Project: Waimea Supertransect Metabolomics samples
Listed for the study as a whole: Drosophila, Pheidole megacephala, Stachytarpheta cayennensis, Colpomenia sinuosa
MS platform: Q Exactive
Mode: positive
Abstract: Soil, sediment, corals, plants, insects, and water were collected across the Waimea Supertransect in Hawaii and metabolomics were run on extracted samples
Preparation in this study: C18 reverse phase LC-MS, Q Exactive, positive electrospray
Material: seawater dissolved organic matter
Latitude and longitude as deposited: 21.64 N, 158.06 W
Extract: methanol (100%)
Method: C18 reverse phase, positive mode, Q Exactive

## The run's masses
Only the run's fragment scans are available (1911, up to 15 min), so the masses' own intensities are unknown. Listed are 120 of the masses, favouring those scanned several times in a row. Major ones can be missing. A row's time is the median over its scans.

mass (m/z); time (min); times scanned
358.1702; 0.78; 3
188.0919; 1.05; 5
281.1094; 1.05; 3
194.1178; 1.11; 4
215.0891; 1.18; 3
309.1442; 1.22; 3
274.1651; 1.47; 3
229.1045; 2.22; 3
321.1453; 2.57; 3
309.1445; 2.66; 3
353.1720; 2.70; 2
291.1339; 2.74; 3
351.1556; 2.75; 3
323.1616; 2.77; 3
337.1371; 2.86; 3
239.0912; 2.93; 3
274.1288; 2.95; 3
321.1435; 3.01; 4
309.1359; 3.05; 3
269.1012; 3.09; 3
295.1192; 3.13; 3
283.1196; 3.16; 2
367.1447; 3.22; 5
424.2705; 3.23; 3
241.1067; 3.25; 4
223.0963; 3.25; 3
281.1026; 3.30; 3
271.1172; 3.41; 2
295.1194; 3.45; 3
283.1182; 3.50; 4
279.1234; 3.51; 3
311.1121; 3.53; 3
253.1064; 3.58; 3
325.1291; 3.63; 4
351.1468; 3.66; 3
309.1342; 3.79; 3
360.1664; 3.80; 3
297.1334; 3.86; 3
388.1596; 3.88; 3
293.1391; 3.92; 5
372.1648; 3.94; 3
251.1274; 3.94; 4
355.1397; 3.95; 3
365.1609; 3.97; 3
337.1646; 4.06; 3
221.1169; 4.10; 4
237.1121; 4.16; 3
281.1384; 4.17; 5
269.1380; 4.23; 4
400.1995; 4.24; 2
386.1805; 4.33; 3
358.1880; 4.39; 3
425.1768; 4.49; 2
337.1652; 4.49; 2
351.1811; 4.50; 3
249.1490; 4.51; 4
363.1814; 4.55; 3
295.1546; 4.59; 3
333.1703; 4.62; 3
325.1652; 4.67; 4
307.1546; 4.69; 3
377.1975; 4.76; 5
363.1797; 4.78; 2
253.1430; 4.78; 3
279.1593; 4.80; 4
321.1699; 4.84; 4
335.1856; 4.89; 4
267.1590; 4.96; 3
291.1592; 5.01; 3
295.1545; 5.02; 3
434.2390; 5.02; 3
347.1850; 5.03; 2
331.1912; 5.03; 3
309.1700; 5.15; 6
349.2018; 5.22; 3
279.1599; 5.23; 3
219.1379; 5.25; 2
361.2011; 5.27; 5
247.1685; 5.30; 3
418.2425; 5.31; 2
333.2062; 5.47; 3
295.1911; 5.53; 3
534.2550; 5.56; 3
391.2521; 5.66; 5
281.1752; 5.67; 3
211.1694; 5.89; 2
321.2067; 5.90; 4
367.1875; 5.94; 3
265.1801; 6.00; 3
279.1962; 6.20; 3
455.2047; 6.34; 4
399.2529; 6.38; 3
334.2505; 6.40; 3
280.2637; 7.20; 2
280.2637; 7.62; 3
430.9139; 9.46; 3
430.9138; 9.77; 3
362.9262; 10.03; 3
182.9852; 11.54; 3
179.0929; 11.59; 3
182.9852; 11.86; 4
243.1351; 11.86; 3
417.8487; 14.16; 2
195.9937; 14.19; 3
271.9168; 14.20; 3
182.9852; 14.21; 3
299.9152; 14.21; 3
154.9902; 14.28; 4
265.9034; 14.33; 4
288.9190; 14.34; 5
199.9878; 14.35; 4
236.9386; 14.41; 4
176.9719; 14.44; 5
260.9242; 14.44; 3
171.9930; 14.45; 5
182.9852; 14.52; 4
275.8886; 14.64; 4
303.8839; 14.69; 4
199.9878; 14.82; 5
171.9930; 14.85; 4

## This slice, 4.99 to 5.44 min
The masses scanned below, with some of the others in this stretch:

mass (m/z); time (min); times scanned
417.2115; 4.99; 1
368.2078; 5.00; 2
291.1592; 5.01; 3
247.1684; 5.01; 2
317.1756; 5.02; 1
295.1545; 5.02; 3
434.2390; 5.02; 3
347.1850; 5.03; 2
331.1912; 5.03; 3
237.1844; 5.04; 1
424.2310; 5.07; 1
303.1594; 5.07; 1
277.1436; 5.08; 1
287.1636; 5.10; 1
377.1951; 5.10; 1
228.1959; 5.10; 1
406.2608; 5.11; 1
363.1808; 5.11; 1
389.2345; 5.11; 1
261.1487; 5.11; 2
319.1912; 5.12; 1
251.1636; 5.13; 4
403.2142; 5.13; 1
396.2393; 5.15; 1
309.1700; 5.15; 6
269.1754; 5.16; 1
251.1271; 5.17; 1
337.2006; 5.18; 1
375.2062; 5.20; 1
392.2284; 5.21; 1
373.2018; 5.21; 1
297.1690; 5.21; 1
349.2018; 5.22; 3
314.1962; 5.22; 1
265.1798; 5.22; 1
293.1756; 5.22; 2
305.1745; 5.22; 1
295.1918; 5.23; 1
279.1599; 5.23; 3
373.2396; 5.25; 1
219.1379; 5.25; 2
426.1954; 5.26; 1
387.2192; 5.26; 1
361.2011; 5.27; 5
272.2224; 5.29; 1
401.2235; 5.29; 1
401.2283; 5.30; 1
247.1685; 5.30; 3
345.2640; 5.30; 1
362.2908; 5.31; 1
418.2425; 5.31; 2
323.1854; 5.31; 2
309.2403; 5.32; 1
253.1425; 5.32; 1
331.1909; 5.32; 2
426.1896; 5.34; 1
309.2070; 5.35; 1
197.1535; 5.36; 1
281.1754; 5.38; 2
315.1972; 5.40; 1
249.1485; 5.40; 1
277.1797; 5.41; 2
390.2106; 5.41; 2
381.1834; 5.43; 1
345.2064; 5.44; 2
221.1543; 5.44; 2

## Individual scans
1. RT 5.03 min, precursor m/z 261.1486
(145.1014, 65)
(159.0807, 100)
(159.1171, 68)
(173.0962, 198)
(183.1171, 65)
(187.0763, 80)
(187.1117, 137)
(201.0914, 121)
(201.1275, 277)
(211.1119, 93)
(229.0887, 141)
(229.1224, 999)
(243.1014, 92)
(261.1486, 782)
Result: The ion is C16H21O3+.
Fragment ions: m/z 261.1486 precursor; m/z 229.1224 C15H17O2+ loss of CH4O; m/z 211.1119 C15H15O+; m/z 201.1275 C14H17O+ loss of C2H4O2; m/z 201.0914 C13H13O2+ loss of C3H8O; m/z 187.1117 C13H15O+ loss of C3H6O2; m/z 187.0763 C12H11O2+ loss of C4H10O; m/z 183.1171 C14H15+ loss of C2H6O3; m/z 173.0962 C12H13O+ loss of C4H8O2; m/z 159.1171 C12H15+; m/z 159.0807 C11H11O+; m/z 145.1014 C11H13+

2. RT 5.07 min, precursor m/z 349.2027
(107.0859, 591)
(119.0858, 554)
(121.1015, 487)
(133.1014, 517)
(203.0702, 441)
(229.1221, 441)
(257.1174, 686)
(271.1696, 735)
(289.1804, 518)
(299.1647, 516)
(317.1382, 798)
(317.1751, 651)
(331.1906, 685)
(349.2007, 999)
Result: Ion C20H29O5+, likely [M+H]+ of C20H28O5; structure open.
Fragment ions: m/z 349.2007 precursor; m/z 331.1906 C20H27O4+ loss of H2O; m/z 317.1751 C19H25O4+ loss of CH4O; m/z 299.1647 C19H23O3+; m/z 289.1804 C18H25O3+ loss of C2H4O2; m/z 271.1696 C18H23O2+ loss of C2H6O3; m/z 203.0702 C12H11O3+; m/z 133.1014 C10H13+; m/z 121.1015 C9H13+; m/z 119.0858 C9H11+; m/z 107.0859 C8H11+

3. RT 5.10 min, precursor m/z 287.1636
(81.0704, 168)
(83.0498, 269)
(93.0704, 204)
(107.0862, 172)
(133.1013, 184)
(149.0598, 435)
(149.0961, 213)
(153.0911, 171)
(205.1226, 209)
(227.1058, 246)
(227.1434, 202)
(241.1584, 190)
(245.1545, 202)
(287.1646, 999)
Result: The ion is C18H23O3+.
Fragment ions: m/z 287.1646 precursor; m/z 245.1545 C16H21O2+ loss of C2H2O; m/z 227.1434 C16H19O+ loss of C2H4O2; m/z 205.1226 C13H17O2+ loss of C5H6O; m/z 153.0911 C9H13O2+; m/z 149.0961 C10H13O+; m/z 149.0598 C9H9O2+; m/z 133.1013 C10H13+; m/z 107.0862 C8H11+; m/z 93.0704 C7H9+; m/z 83.0498 C5H7O+; m/z 81.0704 C6H9+

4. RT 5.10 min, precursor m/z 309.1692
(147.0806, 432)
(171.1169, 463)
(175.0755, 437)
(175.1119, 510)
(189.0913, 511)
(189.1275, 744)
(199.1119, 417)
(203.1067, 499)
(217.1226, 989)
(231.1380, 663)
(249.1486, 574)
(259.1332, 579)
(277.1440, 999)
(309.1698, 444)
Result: The ion is C17H25O5+.
Fragment ions: m/z 309.1698 precursor; m/z 277.1440 C16H21O4+ loss of CH4O; m/z 259.1332 C16H19O3+; m/z 249.1486 C15H21O3+ loss of C2H4O2; m/z 231.1380 C15H19O2+ loss of C2H6O3; m/z 217.1226 C14H17O2+ loss of C3H8O3; m/z 203.1067 C13H15O2+; m/z 199.1119 C14H15O+; m/z 189.1275 C13H17O+; m/z 189.0913 C12H13O2+; m/z 175.1119 C12H15O+; m/z 175.0755 C11H11O2+; m/z 171.1169 C13H15+; m/z 147.0806 C10H11O+

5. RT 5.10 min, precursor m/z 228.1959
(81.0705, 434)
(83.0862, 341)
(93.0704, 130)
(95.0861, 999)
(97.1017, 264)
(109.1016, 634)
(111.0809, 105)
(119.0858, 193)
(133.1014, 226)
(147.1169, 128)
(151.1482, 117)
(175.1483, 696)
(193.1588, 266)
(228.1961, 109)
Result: The ion is C13H26NO2+.
Fragment ions: m/z 228.1961 precursor; m/z 193.1588 C13H21O+ loss of H2O + NH3; m/z 175.1483 C13H19+ loss of 2 H2O + NH3; m/z 151.1482 C11H19+ loss of C2H7NO2; m/z 147.1169 C11H15+; m/z 133.1014 C10H13+; m/z 119.0858 C9H11+; m/z 111.0809 C7H11O+; m/z 109.1016 C8H13+; m/z 97.1017 C7H13+; m/z 95.0861 C7H11+; m/z 93.0704 C7H9+; m/z 83.0862 C6H11+; m/z 81.0705 C6H9+

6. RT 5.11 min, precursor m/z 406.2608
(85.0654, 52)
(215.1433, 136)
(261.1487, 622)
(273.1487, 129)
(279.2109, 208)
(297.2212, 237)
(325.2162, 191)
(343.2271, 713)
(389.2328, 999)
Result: Formula candidates: C23H36NO5+, score 0.64. Top candidate: [M+NH4]+ of C23H32O5. If C23H36NO5+: assigned product ions: 389.2328 C23H33O5+, 343.2271 C22H31O3+, 325.2162 C22H29O2+, 297.2212 C21H29O+, 279.2109 C21H27+, 273.1487 C17H21O3+, 261.1487 C16H21O3+, 215.1433 C15H19O+, 85.0654 C5H9O+.

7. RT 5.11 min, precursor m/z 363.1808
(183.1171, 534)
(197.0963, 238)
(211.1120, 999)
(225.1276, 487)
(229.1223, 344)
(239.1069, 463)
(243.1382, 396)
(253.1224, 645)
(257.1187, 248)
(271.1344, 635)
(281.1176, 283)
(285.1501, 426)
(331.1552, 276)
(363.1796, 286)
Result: Ion C20H27O6+, likely [M+H]+ of C20H26O6; structure open.
Fragment ions: m/z 363.1796 precursor; m/z 331.1552 C19H23O5+ loss of CH4O; m/z 285.1501 C18H21O3+ loss of C2H6O3; m/z 281.1176 C18H17O3+; m/z 271.1344 C17H19O3+ loss of C3H8O3; m/z 257.1187 C16H17O3+; m/z 253.1224 C17H17O2+; m/z 243.1382 C16H19O2+; m/z 229.1223 C15H17O2+; m/z 225.1276 C16H17O+; m/z 211.1120 C15H15O+; m/z 197.0963 C14H13O+; m/z 183.1171 C14H15+

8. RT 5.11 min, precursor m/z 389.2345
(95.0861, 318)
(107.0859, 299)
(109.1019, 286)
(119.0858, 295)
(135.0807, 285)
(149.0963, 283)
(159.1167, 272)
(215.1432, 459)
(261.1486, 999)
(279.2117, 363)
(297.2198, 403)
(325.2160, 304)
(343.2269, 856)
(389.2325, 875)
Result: Best ion formula, uncertain: C23H33O5+.
Fragment ions: m/z 389.2325 precursor; m/z 343.2269 C22H31O3+ loss of CH2O2; m/z 325.2160 C22H29O2+ loss of CH2O2 + H2O; m/z 279.2117 C21H27+; m/z 261.1486 C16H21O3+; m/z 215.1432 C15H19O+; m/z 159.1167 C12H15+; m/z 149.0963 C10H13O+; m/z 135.0807 C9H11O+; m/z 119.0858 C9H11+; m/z 109.1019 C8H13+; m/z 107.0859 C8H11+; m/z 95.0861 C7H11+

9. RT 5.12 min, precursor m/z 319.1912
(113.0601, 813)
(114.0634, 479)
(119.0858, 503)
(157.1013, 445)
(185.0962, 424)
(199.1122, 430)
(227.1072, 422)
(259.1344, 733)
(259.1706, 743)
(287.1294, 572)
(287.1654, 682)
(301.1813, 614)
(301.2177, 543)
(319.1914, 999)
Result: Best ion formula, uncertain: C19H27O4+.
Fragment ions: m/z 319.1914 precursor; m/z 301.1813 C19H25O3+ loss of H2O; m/z 287.1654 C18H23O3+ loss of CH4O; m/z 259.1706 C17H23O2+ loss of C2H4O2; m/z 259.1344 C16H19O3+ loss of C3H8O; m/z 199.1122 C14H15O+; m/z 185.0962 C13H13O+; m/z 157.1013 C12H13+; m/z 119.0858 C9H11+; m/z 113.0601 C6H9O2+

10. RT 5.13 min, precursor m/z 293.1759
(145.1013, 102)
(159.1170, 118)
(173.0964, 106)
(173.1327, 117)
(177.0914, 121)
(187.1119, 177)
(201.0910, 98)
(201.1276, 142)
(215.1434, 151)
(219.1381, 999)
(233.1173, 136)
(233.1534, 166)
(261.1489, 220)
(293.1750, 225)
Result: The ion is C17H25O4+.
Fragment ions: m/z 293.1750 precursor; m/z 261.1489 C16H21O3+ loss of CH4O; m/z 233.1173 C14H17O3+ loss of C3H8O; m/z 219.1381 C14H19O2+ loss of C3H6O2; m/z 215.1434 C15H19O+ loss of C2H6O3; m/z 201.1276 C14H17O+ loss of C3H8O3; m/z 187.1119 C13H15O+; m/z 177.0914 C11H13O2+; m/z 173.1327 C13H17+; m/z 173.0964 C12H13O+; m/z 159.1170 C12H15+; m/z 145.1013 C11H13+

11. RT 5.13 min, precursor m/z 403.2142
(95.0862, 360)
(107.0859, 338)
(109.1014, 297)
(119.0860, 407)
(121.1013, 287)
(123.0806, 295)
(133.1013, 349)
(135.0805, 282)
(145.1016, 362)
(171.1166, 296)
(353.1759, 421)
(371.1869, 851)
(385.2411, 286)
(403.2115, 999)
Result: The ion is C23H31O6+.
Fragment ions: m/z 403.2115 precursor; m/z 371.1869 C22H27O5+ loss of CH4O; m/z 353.1759 C22H25O4+; m/z 171.1166 C13H15+; m/z 145.1016 C11H13+; m/z 135.0805 C9H11O+; m/z 133.1013 C10H13+; m/z 123.0806 C8H11O+; m/z 121.1013 C9H13+; m/z 119.0860 C9H11+; m/z 109.1014 C8H13+; m/z 107.0859 C8H11+; m/z 95.0862 C7H11+

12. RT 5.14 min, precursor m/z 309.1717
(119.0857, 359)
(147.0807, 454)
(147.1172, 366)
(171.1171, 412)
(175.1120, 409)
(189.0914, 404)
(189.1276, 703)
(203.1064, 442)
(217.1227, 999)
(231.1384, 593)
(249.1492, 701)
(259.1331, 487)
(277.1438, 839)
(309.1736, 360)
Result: The ion is C17H25O5+.
Fragment ions: m/z 309.1736 precursor; m/z 277.1438 C16H21O4+ loss of CH4O; m/z 259.1331 C16H19O3+; m/z 249.1492 C15H21O3+ loss of C2H4O2; m/z 231.1384 C15H19O2+ loss of C2H6O3; m/z 217.1227 C14H17O2+ loss of C3H8O3; m/z 189.1276 C13H17O+; m/z 189.0914 C12H13O2+; m/z 175.1120 C12H15O+; m/z 171.1171 C13H15+; m/z 147.1172 C11H15+; m/z 147.0807 C10H11O+; m/z 119.0857 C9H11+

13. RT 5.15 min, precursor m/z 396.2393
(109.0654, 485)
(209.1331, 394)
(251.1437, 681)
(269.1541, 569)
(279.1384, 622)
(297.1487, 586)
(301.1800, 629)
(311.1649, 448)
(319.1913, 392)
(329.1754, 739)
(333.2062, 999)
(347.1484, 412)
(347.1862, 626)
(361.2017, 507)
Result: Best ion formula, uncertain: C21H34NO6+.
Fragment ions: m/z 361.2017 C21H29O5+ loss of H2O + NH3; m/z 347.1862 C20H27O5+; m/z 333.2062 C20H29O4+ loss of CH5NO2; m/z 329.1754 C20H25O4+; m/z 319.1913 C19H27O4+ loss of C2H7NO2; m/z 311.1649 C20H23O3+; m/z 301.1800 C19H25O3+; m/z 297.1487 C19H21O3+; m/z 279.1384 C19H19O2+; m/z 269.1541 C18H21O2+; m/z 251.1437 C18H19O+; m/z 209.1331 C16H17+; m/z 109.0654 C7H9O+

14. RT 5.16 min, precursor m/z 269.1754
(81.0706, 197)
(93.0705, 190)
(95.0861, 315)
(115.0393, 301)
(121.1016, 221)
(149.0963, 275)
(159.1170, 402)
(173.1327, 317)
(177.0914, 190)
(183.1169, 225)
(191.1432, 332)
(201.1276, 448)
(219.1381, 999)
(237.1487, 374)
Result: The ion is C15H25O4+.
Fragment ions: m/z 237.1487 C14H21O3+ loss of CH4O; m/z 219.1381 C14H19O2+; m/z 201.1276 C14H17O+; m/z 191.1432 C13H19O+ loss of C2H6O3; m/z 183.1169 C14H15+; m/z 173.1327 C13H17+; m/z 159.1170 C12H15+; m/z 149.0963 C10H13O+; m/z 121.1016 C9H13+; m/z 115.0393 C5H7O3+; m/z 95.0861 C7H11+; m/z 93.0705 C7H9+; m/z 81.0706 C6H9+

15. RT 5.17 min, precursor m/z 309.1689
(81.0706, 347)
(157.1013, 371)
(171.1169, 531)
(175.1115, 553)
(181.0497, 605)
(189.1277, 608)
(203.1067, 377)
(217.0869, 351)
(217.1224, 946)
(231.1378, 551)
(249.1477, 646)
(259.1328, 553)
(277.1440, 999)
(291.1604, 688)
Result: The ion is C17H25O5+.
Fragment ions: m/z 291.1604 C17H23O4+ loss of H2O; m/z 277.1440 C16H21O4+ loss of CH4O; m/z 259.1328 C16H19O3+; m/z 231.1378 C15H19O2+ loss of C2H6O3; m/z 217.1224 C14H17O2+ loss of C3H8O3; m/z 203.1067 C13H15O2+; m/z 189.1277 C13H17O+; m/z 181.0497 C9H9O4+; m/z 175.1115 C12H15O+; m/z 171.1169 C13H15+; m/z 157.1013 C12H13+; m/z 81.0706 C6H9+

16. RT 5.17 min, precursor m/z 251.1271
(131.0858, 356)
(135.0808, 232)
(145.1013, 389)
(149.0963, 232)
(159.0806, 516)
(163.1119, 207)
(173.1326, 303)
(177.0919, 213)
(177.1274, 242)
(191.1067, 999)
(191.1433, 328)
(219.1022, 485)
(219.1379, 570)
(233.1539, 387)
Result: Ion C14H19O4+, likely [M+H]+ of C14H18O4; structure open.
Fragment ions: m/z 219.1022 C13H15O3+ loss of CH4O; m/z 191.1067 C12H15O2+ loss of C2H4O2; m/z 177.1274 C12H17O+ loss of C2H2O3; m/z 177.0919 C11H13O2+ loss of C3H6O2; m/z 173.1326 C13H17+ loss of CH2O4; m/z 163.1119 C11H15O+ loss of C3H4O3; m/z 159.0806 C11H11O+ loss of C3H8O3; m/z 149.0963 C10H13O+; m/z 145.1013 C11H13+; m/z 135.0808 C9H11O+; m/z 131.0858 C10H11+

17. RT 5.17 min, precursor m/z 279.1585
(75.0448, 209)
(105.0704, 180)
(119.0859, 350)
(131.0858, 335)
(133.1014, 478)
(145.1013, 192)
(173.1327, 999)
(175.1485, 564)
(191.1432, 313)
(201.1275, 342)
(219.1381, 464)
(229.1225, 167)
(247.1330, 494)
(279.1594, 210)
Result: The ion is C16H23O4+.
Fragment ions: m/z 279.1594 precursor; m/z 247.1330 C15H19O3+ loss of CH4O; m/z 229.1225 C15H17O2+; m/z 219.1381 C14H19O2+ loss of C2H4O2; m/z 201.1275 C14H17O+ loss of C2H6O3; m/z 191.1432 C13H19O+ loss of C3H4O3; m/z 175.1485 C13H19+; m/z 173.1327 C13H17+; m/z 145.1013 C11H13+; m/z 133.1014 C10H13+; m/z 131.0858 C10H11+; m/z 119.0859 C9H11+; m/z 105.0704 C8H9+; m/z 75.0448 C3H7O2+

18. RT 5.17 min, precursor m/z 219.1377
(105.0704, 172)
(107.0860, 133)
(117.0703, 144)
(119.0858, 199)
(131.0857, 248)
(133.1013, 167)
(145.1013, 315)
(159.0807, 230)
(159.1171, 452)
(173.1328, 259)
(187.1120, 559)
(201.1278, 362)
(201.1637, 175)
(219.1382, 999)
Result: The ion is C14H19O2+.
Fragment ions: m/z 219.1382 precursor; m/z 201.1278 C14H17O+ loss of H2O; m/z 187.1120 C13H15O+ loss of CH4O; m/z 173.1328 C13H17+ loss of CH2O2; m/z 159.1171 C12H15+ loss of C2H4O2; m/z 159.0807 C11H11O+ loss of C3H8O; m/z 145.1013 C11H13+ loss of C3H6O2; m/z 133.1013 C10H13+ loss of C4H6O2; m/z 131.0857 C10H11+ loss of C4H8O2; m/z 119.0858 C9H11+; m/z 117.0703 C9H9+; m/z 107.0860 C8H11+; m/z 105.0704 C8H9+

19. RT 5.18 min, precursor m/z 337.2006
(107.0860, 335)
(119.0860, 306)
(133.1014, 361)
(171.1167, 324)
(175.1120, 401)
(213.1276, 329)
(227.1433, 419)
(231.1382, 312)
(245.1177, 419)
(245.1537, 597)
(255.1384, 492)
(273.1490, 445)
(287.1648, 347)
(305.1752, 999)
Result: The ion is C19H29O5+.
Fragment ions: m/z 305.1752 C18H25O4+ loss of CH4O; m/z 287.1648 C18H23O3+; m/z 273.1490 C17H21O3+; m/z 255.1384 C17H19O2+; m/z 245.1537 C16H21O2+ loss of C3H8O3; m/z 231.1382 C15H19O2+; m/z 227.1433 C16H19O+; m/z 175.1120 C12H15O+; m/z 171.1167 C13H15+; m/z 133.1014 C10H13+; m/z 119.0860 C9H11+; m/z 107.0860 C8H11+

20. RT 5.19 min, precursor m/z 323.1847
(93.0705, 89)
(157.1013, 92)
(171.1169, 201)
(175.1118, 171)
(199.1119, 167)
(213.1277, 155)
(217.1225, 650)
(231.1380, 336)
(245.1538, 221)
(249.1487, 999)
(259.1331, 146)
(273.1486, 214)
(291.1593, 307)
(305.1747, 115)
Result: The ion is C18H27O5+.
Fragment ions: m/z 305.1747 C18H25O4+ loss of H2O; m/z 291.1593 C17H23O4+ loss of CH4O; m/z 273.1486 C17H21O3+; m/z 259.1331 C16H19O3+; m/z 249.1487 C15H21O3+ loss of C3H6O2; m/z 245.1538 C16H21O2+ loss of C2H6O3; m/z 231.1380 C15H19O2+ loss of C3H8O3; m/z 217.1225 C14H17O2+; m/z 213.1277 C15H17O+; m/z 175.1118 C12H15O+; m/z 171.1169 C13H15+; m/z 157.1013 C12H13+; m/z 93.0705 C7H9+

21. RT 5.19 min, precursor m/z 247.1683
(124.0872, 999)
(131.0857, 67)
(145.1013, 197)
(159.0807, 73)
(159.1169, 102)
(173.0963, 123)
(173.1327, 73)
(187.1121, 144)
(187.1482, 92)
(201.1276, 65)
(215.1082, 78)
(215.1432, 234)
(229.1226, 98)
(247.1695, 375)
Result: The ion is C16H23O2+.

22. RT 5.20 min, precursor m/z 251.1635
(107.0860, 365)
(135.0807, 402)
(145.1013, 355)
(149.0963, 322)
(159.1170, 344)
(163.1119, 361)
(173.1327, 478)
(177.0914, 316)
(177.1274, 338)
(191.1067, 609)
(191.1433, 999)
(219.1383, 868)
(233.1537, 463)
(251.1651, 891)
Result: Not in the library, but it fragments like a known compound (CC(C(=O)O)=C1CCC2(C)CCC(=O)C(C)C2C1=O) offset by -13.9793 = +H2 -O. Likely C15H22O3, observed as [M+H]+. Most simply a carbonyl reduced to CH2, position undetermined. The scaffold is a hypothesis.
Fragment ions: m/z 251.1651 precursor; m/z 233.1537 C15H21O2+ loss of H2O; m/z 219.1383 C14H19O2+ loss of CH4O; m/z 191.1433 C13H19O+ loss of C2H4O2; m/z 191.1067 C12H15O2+ loss of C3H8O; m/z 177.1274 C12H17O+ loss of C3H6O2; m/z 177.0914 C11H13O2+ loss of C4H10O; m/z 173.1327 C13H17+ loss of C2H6O3; m/z 163.1119 C11H15O+ loss of C4H8O2; m/z 159.1170 C12H15+ loss of C3H8O3; m/z 149.0963 C10H13O+; m/z 145.1013 C11H13+; m/z 135.0807 C9H11O+; m/z 107.0860 C8H11+

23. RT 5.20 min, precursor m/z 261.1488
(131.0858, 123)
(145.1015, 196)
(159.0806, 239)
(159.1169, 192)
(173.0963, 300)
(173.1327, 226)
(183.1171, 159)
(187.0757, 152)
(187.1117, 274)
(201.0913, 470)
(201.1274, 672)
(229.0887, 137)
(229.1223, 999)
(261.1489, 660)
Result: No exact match. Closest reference: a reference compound, C=C1C(=O)OC2C1CCC(C)C(CCC(=O)O)C2(C)O ([M+H-2H2O]+ 247.1329), shifted by +14.0157 (+CH2). That gives C16H21O3+. The formula is firmer than the structure.
Fragment ions: m/z 261.1489 precursor; m/z 229.1223 C15H17O2+ loss of CH4O; m/z 201.1274 C14H17O+ loss of C2H4O2; m/z 201.0913 C13H13O2+ loss of C3H8O; m/z 187.1117 C13H15O+ loss of C3H6O2; m/z 187.0757 C12H11O2+ loss of C4H10O; m/z 183.1171 C14H15+ loss of C2H6O3; m/z 173.1327 C13H17+ loss of C3H4O3; m/z 173.0963 C12H13O+ loss of C4H8O2; m/z 159.1169 C12H15+; m/z 159.0806 C11H11O+; m/z 145.1015 C11H13+; m/z 131.0858 C10H11+

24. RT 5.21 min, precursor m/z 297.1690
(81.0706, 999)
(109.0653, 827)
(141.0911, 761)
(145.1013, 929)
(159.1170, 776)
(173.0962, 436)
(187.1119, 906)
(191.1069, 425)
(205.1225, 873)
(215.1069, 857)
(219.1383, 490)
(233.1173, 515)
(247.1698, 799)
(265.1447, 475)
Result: The ion is C16H25O5+.
Fragment ions: m/z 265.1447 C15H21O4+ loss of CH4O; m/z 233.1173 C14H17O3+; m/z 219.1383 C14H19O2+ loss of C2H6O3; m/z 215.1069 C14H15O2+; m/z 205.1225 C13H17O2+ loss of C3H8O3; m/z 191.1069 C12H15O2+; m/z 187.1119 C13H15O+; m/z 159.1170 C12H15+; m/z 145.1013 C11H13+; m/z 141.0911 C8H13O2+; m/z 109.0653 C7H9O+; m/z 81.0706 C6H9+

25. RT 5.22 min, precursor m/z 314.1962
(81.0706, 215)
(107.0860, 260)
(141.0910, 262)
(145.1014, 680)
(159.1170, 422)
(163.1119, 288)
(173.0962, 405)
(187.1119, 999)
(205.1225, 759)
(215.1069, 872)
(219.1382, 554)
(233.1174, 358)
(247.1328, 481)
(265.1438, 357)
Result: The ion is C16H28NO5+.
Fragment ions: m/z 265.1438 C15H21O4+; m/z 247.1328 C15H19O3+; m/z 233.1174 C14H17O3+; m/z 219.1382 C14H19O2+; m/z 215.1069 C14H15O2+; m/z 205.1225 C13H17O2+; m/z 187.1119 C13H15O+; m/z 163.1119 C11H15O+; m/z 159.1170 C12H15+; m/z 145.1014 C11H13+; m/z 141.0910 C8H13O2+; m/z 107.0860 C8H11+; m/z 81.0706 C6H9+

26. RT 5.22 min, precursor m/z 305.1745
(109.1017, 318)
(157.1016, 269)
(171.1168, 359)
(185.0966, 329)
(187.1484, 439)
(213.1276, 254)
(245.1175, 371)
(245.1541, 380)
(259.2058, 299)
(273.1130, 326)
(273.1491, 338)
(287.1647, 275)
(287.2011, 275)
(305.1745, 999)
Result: The ion is C18H25O4+.
Fragment ions: m/z 305.1745 precursor; m/z 287.1647 C18H23O3+ loss of H2O; m/z 273.1491 C17H21O3+ loss of CH4O; m/z 245.1541 C16H21O2+ loss of C2H4O2; m/z 245.1175 C15H17O3+ loss of C3H8O; m/z 213.1276 C15H17O+ loss of C3H8O3; m/z 187.1484 C14H19+; m/z 185.0966 C13H13O+; m/z 171.1168 C13H15+; m/z 157.1016 C12H13+; m/z 109.1017 C8H13+

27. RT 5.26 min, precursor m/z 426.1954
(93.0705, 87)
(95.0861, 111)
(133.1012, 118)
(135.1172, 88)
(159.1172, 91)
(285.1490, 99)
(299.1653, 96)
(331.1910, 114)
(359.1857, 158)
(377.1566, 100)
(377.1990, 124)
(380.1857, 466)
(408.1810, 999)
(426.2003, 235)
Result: By mass alone: 159.1172 C12H15+, 135.1172 C10H15+, 133.1012 C10H13+, 95.0861 C7H11+, 93.0705 C7H9+.

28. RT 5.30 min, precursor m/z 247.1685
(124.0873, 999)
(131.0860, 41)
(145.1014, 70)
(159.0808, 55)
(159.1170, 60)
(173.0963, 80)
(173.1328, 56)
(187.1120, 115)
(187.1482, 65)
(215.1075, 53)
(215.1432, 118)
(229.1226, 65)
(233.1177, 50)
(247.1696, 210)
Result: The ion is C16H23O2+.

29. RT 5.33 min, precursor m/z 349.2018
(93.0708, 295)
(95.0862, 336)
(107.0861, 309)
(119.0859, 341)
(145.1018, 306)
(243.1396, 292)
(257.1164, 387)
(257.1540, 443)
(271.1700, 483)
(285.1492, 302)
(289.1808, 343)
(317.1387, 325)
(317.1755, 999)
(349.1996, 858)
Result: Precursor loses C2H4O2 to 289.1808. Formula candidates: C20H29O5+, score 0.87. If C20H29O5+: peaks explained: 317.1755 C19H25O4+, 289.1808 C18H25O3+, 285.1492 C18H21O3+, 271.1700 C18H23O2+, 257.1540 C17H21O2+, 243.1396 C16H19O2+, 145.1018 C11H13+, 119.0859 C9H11+, 107.0861 C8H11+, 95.0862 C7H11+, 93.0708 C7H9+. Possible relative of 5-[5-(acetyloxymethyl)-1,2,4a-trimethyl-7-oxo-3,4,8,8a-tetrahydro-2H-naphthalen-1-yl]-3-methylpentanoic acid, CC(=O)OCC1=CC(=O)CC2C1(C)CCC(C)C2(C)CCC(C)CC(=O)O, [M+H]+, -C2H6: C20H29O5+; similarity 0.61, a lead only.

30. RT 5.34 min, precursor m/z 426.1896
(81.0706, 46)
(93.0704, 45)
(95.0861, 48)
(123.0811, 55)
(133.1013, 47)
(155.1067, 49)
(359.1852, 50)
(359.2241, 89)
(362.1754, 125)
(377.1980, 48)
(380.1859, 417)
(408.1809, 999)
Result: Precursor loses H2O to 408.1809, CH2O2 to 380.1859, CH2O2 + H2O to 362.1754. Formula candidates: C24H28NO6+, score 0.57; C17H33NO9P+, score 0.31; C22H29NNaO6+, score 0.09. Top candidate: [M+H]+ of C24H27NO6. If C24H28NO6+: assigned product ions: 408.1809 C24H26NO5+, 380.1859 C23H26NO4+, 362.1754 C23H24NO3+, 359.1852 C21H27O5+, 155.1067 C9H15O2+, 133.1013 C10H13+, 123.0811 C8H11O+, 95.0861 C7H11+, 93.0704 C7H9+, 81.0706 C6H9+.

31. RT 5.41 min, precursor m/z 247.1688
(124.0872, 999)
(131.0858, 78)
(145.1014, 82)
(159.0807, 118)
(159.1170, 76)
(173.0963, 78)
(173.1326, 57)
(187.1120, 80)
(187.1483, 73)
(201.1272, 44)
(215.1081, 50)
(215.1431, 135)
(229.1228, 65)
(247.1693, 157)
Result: The ion is C16H23O2+.

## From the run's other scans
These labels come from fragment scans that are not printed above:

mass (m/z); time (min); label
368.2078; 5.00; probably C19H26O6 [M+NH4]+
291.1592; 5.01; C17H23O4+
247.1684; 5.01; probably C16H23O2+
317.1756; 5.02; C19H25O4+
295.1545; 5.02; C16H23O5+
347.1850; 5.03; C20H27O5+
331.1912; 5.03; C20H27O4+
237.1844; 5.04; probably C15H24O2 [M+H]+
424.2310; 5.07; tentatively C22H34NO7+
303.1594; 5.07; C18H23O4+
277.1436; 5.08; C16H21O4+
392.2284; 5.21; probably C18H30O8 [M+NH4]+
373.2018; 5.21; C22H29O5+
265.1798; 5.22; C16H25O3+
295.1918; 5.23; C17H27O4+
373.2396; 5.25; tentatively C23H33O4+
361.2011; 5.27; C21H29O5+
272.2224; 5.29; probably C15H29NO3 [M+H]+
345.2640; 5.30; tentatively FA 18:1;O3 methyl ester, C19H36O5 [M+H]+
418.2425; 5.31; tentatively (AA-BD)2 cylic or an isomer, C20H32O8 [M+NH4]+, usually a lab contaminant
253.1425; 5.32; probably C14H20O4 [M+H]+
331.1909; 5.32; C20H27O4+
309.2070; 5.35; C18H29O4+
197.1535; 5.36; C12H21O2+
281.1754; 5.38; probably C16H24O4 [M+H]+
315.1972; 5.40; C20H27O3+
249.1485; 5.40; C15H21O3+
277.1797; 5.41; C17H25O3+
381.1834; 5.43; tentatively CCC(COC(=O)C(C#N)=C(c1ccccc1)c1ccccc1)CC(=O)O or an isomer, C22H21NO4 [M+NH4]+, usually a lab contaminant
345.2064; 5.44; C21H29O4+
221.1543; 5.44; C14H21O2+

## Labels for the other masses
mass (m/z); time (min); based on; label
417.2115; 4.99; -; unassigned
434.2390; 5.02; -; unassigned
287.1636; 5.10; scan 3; C18H23O3+
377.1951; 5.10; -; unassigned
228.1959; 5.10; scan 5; C13H26NO2+
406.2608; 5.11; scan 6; unassigned
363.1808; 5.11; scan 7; probably C20H26O6 [M+H]+
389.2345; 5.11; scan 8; tentatively C23H33O5+
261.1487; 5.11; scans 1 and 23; C16H21O3+
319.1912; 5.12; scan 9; tentatively C19H27O4+
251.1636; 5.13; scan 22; probably C15H22O3 [M+H]+
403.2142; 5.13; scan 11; C23H31O6+
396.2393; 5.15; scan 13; tentatively C21H34NO6+
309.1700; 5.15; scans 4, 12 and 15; C17H25O5+
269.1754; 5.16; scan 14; C15H25O4+
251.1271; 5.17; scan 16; probably C14H18O4 [M+H]+
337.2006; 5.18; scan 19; C19H29O5+
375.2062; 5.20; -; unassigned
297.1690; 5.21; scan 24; C16H25O5+
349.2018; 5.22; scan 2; probably C20H28O5 [M+H]+
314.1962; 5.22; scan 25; C16H28NO5+
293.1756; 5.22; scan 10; C17H25O4+
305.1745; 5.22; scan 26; C18H25O4+
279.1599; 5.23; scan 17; C16H23O4+
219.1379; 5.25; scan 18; C14H19O2+
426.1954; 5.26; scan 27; unassigned
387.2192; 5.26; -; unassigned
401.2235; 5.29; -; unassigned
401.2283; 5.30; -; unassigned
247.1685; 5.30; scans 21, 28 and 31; probably C16H23O2+
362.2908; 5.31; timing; probably [M+NH4]+ of the molecule that gives 345.2640 (tentatively FA 18:1;O3 methyl ester)
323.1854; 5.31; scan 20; C18H27O5+
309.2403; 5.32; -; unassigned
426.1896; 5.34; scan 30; unassigned
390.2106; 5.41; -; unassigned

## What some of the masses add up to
- At 5.30 min, 2 masses probably come from one molecule, tentatively FA 18:1;O3 methyl ester (C19H36O5): 345.2640 [M+H]+ and 362.2908 [M+NH4]+.